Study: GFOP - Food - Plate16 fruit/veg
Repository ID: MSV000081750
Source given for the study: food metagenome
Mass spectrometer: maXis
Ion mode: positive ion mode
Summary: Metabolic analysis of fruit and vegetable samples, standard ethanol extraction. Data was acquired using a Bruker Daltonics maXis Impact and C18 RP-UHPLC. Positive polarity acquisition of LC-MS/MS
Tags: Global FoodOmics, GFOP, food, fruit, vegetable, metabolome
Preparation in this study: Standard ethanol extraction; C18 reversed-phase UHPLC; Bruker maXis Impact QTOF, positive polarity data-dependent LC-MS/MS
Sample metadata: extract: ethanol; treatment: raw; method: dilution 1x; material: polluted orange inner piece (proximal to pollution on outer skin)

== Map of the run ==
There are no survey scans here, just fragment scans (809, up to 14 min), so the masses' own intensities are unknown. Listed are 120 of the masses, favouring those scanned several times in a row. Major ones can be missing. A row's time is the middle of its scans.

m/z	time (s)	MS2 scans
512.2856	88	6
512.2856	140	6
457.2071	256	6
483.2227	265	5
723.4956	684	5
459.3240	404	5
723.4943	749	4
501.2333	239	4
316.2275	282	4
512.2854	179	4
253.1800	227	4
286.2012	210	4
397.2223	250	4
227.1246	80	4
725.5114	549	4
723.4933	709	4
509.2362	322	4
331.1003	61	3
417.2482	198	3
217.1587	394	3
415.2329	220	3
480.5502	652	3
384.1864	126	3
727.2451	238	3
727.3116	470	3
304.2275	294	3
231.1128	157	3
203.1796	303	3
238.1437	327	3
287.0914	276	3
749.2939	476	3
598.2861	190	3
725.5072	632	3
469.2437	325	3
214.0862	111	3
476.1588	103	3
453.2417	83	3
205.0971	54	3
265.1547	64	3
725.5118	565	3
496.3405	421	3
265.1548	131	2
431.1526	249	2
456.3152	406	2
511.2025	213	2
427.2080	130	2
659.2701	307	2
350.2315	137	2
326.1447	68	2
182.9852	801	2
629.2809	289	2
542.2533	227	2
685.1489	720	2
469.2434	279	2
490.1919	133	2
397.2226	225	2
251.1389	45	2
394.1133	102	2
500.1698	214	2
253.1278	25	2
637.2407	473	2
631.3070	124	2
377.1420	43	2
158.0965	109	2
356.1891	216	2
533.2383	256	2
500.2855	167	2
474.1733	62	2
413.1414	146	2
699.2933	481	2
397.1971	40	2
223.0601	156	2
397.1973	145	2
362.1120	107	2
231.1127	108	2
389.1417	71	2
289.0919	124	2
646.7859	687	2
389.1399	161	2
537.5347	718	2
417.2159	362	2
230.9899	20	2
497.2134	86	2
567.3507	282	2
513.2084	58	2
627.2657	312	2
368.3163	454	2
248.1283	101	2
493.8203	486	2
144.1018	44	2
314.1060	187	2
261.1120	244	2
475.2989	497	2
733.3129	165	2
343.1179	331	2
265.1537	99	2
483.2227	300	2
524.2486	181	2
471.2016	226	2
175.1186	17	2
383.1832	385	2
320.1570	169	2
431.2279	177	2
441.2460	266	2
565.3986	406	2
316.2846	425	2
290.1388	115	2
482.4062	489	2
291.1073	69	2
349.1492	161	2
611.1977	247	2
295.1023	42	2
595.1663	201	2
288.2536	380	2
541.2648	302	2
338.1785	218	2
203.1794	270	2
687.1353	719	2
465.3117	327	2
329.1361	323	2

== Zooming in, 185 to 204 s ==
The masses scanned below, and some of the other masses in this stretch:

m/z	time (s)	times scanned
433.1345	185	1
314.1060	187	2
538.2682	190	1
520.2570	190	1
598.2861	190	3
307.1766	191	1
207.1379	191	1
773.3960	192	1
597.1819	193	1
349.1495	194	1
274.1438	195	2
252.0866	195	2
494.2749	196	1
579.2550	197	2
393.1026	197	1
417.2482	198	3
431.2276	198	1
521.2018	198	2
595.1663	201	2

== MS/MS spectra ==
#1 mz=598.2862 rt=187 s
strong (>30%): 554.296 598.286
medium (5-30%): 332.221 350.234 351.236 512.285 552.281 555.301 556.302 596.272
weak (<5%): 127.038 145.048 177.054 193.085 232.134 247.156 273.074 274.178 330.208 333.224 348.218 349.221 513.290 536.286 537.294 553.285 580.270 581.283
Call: Best ion formula, uncertain: C29H44NO12+. Confidence 0.59.
Assigned peaks: 332.221 C20H30NO3+ | 512.285 C26H42NO9+ | 536.286 C28H42NO9+ | 552.281 C28H42NO10+ | 554.296 C28H44NO10+ | 598.286 C29H44NO12+ (precursor)

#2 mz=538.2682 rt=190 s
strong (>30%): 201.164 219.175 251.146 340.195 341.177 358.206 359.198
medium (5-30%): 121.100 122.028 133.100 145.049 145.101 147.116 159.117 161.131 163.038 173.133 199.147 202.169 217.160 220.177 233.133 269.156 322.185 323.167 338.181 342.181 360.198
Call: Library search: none. No formula scored well. Small ions: 173.133 C13H17+, 159.117 C12H15+, 145.101 C11H13+.

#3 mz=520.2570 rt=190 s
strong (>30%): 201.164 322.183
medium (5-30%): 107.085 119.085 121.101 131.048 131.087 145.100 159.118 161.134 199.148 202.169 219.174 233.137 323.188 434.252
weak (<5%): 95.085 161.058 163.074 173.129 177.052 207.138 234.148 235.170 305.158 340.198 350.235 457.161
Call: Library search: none. No formula scored well. Small ions: 121.101 C9H13+, 107.085 C8H11+.

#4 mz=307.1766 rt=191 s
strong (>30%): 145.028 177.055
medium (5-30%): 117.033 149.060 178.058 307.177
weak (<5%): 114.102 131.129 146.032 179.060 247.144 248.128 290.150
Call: C15H22N4O3, seen as [M+H]+. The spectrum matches Feruloyl agmatine, COc1cc(C=CC(=O)NCCCCN=C(N)N)ccc1O (MSI level 2).
Assigned peaks: 114.102 C5H12N3+ | 117.033 C8H5O+ | 131.129 C5H15N4+ | 145.028 C9H5O2+ | 149.060 C9H9O2+ | 177.055 C10H9O3+ feruloyl acylium | 247.144 C14H19N2O2+ | 248.128 C14H18NO3+ | 290.150 C15H20N3O3+ | 307.177 C15H23N4O3+ (precursor)

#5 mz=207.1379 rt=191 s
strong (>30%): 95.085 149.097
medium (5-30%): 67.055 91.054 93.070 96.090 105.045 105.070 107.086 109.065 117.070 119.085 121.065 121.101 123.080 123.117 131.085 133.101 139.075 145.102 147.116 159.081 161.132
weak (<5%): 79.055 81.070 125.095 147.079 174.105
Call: C13H19O2+; most likely C13H18O2 as [M+H]+. No structure assigned. Confidence 0.82.
Assigned peaks: 67.055 C5H7+ | 81.070 C6H9+ | 91.054 C7H7+ | 93.070 C7H9+ | 95.085 C7H11+ | 105.070 C8H9+ | 107.086 C8H11+ | 109.065 C7H9O+ | 117.070 C9H9+ | 119.085 C9H11+ | 121.065 C8H9O+ | 121.101 C9H13+ | 123.080 C8H11O+ | 123.117 C9H15+ | 131.085 C10H11+ | 133.101 C10H13+ | 139.075 C8H11O2+ | 145.102 C11H13+ | 147.116 C11H15+ | 149.097 C10H13O+ | 161.132 C12H17+
Ranked candidates for C13H18O2 [M+H]+: 6% 4-Oxo-b-ionone, CC(=O)C=CC1=C(C)C(=O)CCC1(C)C | 4% 3,5,5-trimethyl-4-[(E)-3-oxobut-1-enyl]cyclohex-3-en-1-one, CC(=O)C=CC1=C(C)CC(=O)CC1(C)C | 90% other

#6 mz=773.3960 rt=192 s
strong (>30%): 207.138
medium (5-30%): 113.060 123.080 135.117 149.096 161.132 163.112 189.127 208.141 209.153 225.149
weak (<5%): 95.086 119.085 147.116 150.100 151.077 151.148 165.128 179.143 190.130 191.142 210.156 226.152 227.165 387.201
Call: The ion is C38H61O16+. Confidence 0.98.
Assigned peaks: 95.086 C7H11+ | 113.060 C6H9O2+ | 123.080 C8H11O+ | 135.117 C10H15+ | 149.096 C10H13O+ | 161.132 C12H17+ | 163.112 C11H15O+ | 189.127 C13H17O+ | 207.138 C13H19O2+ | 209.153 C13H21O2+ | 225.149 C13H21O3+
Ranked candidates for C19H30O8 [2M+H]+: 13% CC1=C(C=CC(C)O)C(C)(C)CC(OC2OC(CO)C(O)C(O)C2O)C1=O (in silico) | 5% Apocynoside I, CC(O)C=CC1C(COC2OC(CO)C(O)C(O)C2O)=CC(=O)CC1(C)C | 4% CC1=CC(=O)CC(C)(C)C1=CC(O)C(C)OC1OC(CO)C(O)C(O)C1O | 4% CC1=C(C=CC(C)OC2OC(CO)C(O)C(O)C2O)C(C)(C)CC(O)C1=O | 74% other

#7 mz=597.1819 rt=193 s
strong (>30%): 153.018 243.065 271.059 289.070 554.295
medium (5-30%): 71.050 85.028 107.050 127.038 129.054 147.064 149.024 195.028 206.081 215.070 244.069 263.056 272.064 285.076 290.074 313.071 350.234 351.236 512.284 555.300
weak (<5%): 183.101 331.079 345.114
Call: C27H33O15+; most likely C27H32O15 as [M+H]+. No structure assigned. Confidence 0.97.
Assigned peaks: 85.028 C4H5O2+ | 107.050 C7H7O+ | 127.038 C6H7O3+ | 129.054 C6H9O3+ | 147.064 C6H11O4+ | 149.024 C8H5O3+ | 153.018 C7H5O4+ | 183.101 C10H15O3+ | 195.028 C9H7O5+ | 215.070 C13H11O3+ | 243.065 C14H11O4+ | 271.059 C15H11O5+ | 285.076 C16H13O5+ | 289.070 C15H13O6+ | 313.071 C17H13O6+

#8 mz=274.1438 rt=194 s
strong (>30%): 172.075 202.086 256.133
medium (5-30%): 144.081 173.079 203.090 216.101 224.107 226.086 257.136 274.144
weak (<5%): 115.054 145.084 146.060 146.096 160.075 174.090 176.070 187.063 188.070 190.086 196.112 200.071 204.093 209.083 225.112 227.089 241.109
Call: C16H20NO3+; most likely C16H19NO3 as [M+H]+. No structure assigned. Confidence 0.93.
Assigned peaks: 144.081 C10H10N+ | 172.075 C11H10NO+ | 176.070 C10H10NO2+ | 202.086 C12H12NO2+ | 216.101 C13H14NO2+ | 224.107 C15H14NO+ | 226.086 C14H12NO2+ | 256.133 C16H18NO2+ | 274.144 C16H20NO3+ (precursor)
Ranked candidates: 14% COc1c(CC2OC2(C)C)c(=O)n(C)c2ccccc12 as [M+H]+ | 11% Edulinine, COc1c(CC(O)C(C)(C)O)c(=O)n(C)c2ccccc12 as [M+H-H2O]+ | 11% Orijanone, COc1c(CC(=O)C(C)C)c(=O)n(C)c2ccccc12 as [M+H]+ | 6% COc1c2c(nc3c(C)cccc13)OC(C(C)(C)O)C2 as [M+H]+ (in silico) | 58% other

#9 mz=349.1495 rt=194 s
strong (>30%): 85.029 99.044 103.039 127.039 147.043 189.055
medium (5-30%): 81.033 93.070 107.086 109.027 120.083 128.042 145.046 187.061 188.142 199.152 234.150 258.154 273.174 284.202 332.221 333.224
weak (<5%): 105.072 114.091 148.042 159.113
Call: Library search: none. No formula scored well. Small ions: 127.039 C6H7O3+, 107.086 C8H11+, 103.039 C4H7O3+, 99.044 C5H7O2+, 93.070 C7H9+, 85.029 C4H5O2+.

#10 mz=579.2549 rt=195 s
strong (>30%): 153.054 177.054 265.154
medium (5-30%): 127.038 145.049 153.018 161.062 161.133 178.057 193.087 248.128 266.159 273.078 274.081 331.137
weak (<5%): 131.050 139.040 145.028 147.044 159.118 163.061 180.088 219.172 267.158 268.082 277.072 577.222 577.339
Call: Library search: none. No formula scored well. Small ions: 161.133 C12H17+, 153.054 C8H9O3+, 145.049 C6H9O4+, 127.038 C6H7O3+.

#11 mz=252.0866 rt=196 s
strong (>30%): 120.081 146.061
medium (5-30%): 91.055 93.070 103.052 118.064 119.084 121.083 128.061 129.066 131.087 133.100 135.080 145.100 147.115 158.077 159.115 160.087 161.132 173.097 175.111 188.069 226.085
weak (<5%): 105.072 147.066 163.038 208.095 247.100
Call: C12H14NO5+; most likely C12H13NO5 as [M+H]+. No structure assigned. Confidence 0.72.
Assigned peaks: 91.055 C7H7+ | 93.070 C7H9+ | 120.081 C8H10N+ | 135.080 C9H11O+ | 146.061 C9H8NO+
Ranked candidates for C12H13NO5 [M+H]+: 20% n-carboxyacetyl-d-phenylalanine, O=C(O)CC(=O)NC(Cc1ccccc1)C(=O)O | 3% COC(=O)C(Cc1ccccc1)NC(=O)C(=O)O (in silico) | 3% 2-[(2-methoxy-2-oxoacetyl)amino]-3-phenylpropanoic acid, COC(=O)C(=O)NC(Cc1ccccc1)C(=O)O (in silico) | 74% other

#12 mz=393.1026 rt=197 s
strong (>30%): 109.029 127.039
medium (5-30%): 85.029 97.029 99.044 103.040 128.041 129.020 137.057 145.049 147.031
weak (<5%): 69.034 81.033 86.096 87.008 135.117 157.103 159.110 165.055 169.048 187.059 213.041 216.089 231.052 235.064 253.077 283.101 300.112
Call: The ion is C15H21O12+. Confidence 0.98.
Assigned peaks: 85.029 C4H5O2+ | 87.008 C3H3O3+ | 97.029 C5H5O2+ | 99.044 C5H7O2+ | 109.029 C6H5O2+ | 127.039 C6H7O3+ | 145.049 C6H9O4+

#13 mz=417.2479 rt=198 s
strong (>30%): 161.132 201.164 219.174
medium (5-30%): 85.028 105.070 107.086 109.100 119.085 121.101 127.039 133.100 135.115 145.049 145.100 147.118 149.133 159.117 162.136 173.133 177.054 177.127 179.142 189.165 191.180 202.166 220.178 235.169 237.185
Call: C21H37O8+; most likely C21H36O8 as [M+H]+. No structure assigned. Confidence 0.94.
Assigned peaks: 85.028 C4H5O2+ | 105.070 C8H9+ | 107.086 C8H11+ | 109.100 C8H13+ | 119.085 C9H11+ | 121.101 C9H13+ | 127.039 C6H7O3+ | 133.100 C10H13+ | 145.049 C6H9O4+ | 145.100 C11H13+ | 147.118 C11H15+ | 149.133 C11H17+ | 159.117 C12H15+ | 161.132 C12H17+ | 173.133 C13H17+ | 177.054 C10H9O3+ | 177.127 C12H17O+ | 179.142 C12H19O+ | 191.180 C14H23+ | 201.164 C15H21+ | 219.174 C15H23O+ | 235.169 C15H23O2+ | 237.185 C15H25O2+

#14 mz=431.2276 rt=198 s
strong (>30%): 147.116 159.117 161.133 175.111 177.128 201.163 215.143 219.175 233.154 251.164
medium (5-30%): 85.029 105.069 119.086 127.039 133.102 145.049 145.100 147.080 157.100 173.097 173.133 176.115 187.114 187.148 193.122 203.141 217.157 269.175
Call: C21H35O9+; most likely C21H34O9 as [M+H]+. No structure assigned. Confidence 0.96. Class: Prenol lipids.
Assigned peaks: 85.029 C4H5O2+ | 105.069 C8H9+ | 119.086 C9H11+ | 127.039 C6H7O3+ | 133.102 C10H13+ | 145.049 C6H9O4+ | 145.100 C11H13+ | 147.080 C10H11O+ | 147.116 C11H15+ | 157.100 C12H13+ | 159.117 C12H15+ | 161.133 C12H17+ | 173.133 C13H17+ | 175.111 C12H15O+ | 177.128 C12H17O+ | 187.148 C14H19+ | 193.122 C12H17O2+ | 201.163 C15H21+ | 215.143 C15H19O+ | 219.175 C15H23O+ | 233.154 C15H21O2+ | 251.164 C15H23O3+ | 269.175 C15H25O4+

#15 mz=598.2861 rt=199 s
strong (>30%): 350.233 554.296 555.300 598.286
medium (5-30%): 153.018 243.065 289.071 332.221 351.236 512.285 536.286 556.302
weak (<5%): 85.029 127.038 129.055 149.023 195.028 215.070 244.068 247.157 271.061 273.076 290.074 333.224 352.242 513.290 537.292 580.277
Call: Best ion formula, uncertain: C29H44NO12+. Confidence 0.59.
Assigned peaks: 153.018 C7H5O4+ | 243.065 C14H11O4+ | 271.061 C15H11O5+ | 289.071 C15H13O6+ | 332.221 C20H30NO3+ | 350.233 C20H32NO4+ | 512.285 C26H42NO9+ | 536.286 C28H42NO9+ | 554.296 C28H44NO10+ | 598.286 C29H44NO12+ (precursor)

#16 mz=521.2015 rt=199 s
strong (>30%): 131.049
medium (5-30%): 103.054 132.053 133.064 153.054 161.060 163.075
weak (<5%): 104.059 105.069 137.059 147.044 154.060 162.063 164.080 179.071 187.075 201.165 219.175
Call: The ion is C26H33O11+. Confidence 1.00.
Assigned peaks: 103.054 C8H7+ | 131.049 C9H7O+ | 133.064 C9H9O+ | 153.054 C8H9O3+ | 161.060 C10H9O2+ | 163.075 C10H11O2+

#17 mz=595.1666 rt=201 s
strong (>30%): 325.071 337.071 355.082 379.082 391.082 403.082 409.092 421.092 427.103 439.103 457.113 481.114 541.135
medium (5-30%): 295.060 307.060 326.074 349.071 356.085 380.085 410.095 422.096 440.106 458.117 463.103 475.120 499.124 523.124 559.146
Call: Putatively Vicenin 2 (C27H30O15, [M+H]+): Oc1ccc(-c2cc(=O)c3c(O)c(C4OC(CO)C(O)C(O)C4O)c(O)c(C4OC(CO)C(O)C(O)C4O)c3o2)cc1 Could also be 5,7-dihydroxy-3-(4-hydroxyphenyl)-6,8-bis[3,4,5-trihydroxy-6-(hydroxymethyl)oxan-2-yl]chromen-4-one (O=c1c(-c2ccc(O)cc2)coc2c(C3OC(CO)C(O)C(O)C3O)c(O)c(C3OC(CO)C(O)C(O)C3O)c(O)c12).
Assigned peaks: 295.060 C17H11O5+ | 307.060 C18H11O5+ | 325.071 C18H13O6+ | 337.071 C19H13O6+ | 355.082 C19H15O7+ | 427.103 C22H19O9+ | 457.113 C23H21O10+ | 463.103 C25H19O9+ | 481.114 C25H21O10+ | 499.124 C25H23O11+ | 523.124 C27H23O11+ | 541.135 C27H25O12+ | 559.146 C27H27O13+

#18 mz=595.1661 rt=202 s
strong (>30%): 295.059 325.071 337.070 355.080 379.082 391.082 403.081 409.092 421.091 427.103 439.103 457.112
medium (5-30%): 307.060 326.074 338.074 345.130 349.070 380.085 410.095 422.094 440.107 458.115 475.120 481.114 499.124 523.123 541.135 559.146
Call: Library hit: Vicenin 2; C27H30O15; [M+H]+; O=c1cc(-c2ccc(O)cc2)oc2c(C3OC(CO)C(O)C(O)C3O)c(O)c(C3OC(CO)C(O)C(O)C3O)c(O)c12. The isomer 5,7-dihydroxy-3-(4-hydroxyphenyl)-6,8-bis[3,4,5-trihydroxy-6-(hydroxymethyl)oxan-2-yl]chromen-4-one (O=c1c(-c2ccc(O)cc2)coc2c(C3OC(CO)C(O)C(O)C3O)c(O)c(C3OC(CO)C(O)C(O)C3O)c(O)c12) fits about as well.
Assigned peaks: 295.059 C17H11O5+ | 307.060 C18H11O5+ | 325.071 C18H13O6+ | 337.070 C19H13O6+ | 355.080 C19H15O7+ | 427.103 C22H19O9+ | 457.112 C23H21O10+ | 481.114 C25H21O10+ | 499.124 C25H23O11+ | 523.123 C27H23O11+ | 541.135 C27H25O12+ | 559.146 C27H27O13+

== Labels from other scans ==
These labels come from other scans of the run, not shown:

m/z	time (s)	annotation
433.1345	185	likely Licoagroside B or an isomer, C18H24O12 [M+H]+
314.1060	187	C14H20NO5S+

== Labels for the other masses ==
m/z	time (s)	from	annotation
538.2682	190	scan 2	unassigned
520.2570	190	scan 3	unassigned
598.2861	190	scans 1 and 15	tentatively C29H44NO12+
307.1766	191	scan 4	putatively Feruloyl agmatine, C15H22N4O3 [M+H]+
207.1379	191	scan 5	probably C13H18O2 [M+H]+
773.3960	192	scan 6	C38H61O16+
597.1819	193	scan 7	probably C27H32O15 [M+H]+
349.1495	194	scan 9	unassigned
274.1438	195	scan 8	probably C16H19NO3 [M+H]+
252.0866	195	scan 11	probably C12H13NO5 [M+H]+
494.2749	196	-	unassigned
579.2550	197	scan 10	unassigned
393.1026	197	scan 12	C15H21O12+
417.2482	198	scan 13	probably C21H36O8 [M+H]+
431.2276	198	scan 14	probably C21H34O9 [M+H]+
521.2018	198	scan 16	C26H33O11+
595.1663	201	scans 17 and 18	putatively Vicenin 2 or an isomer, C27H30O15 [M+H]+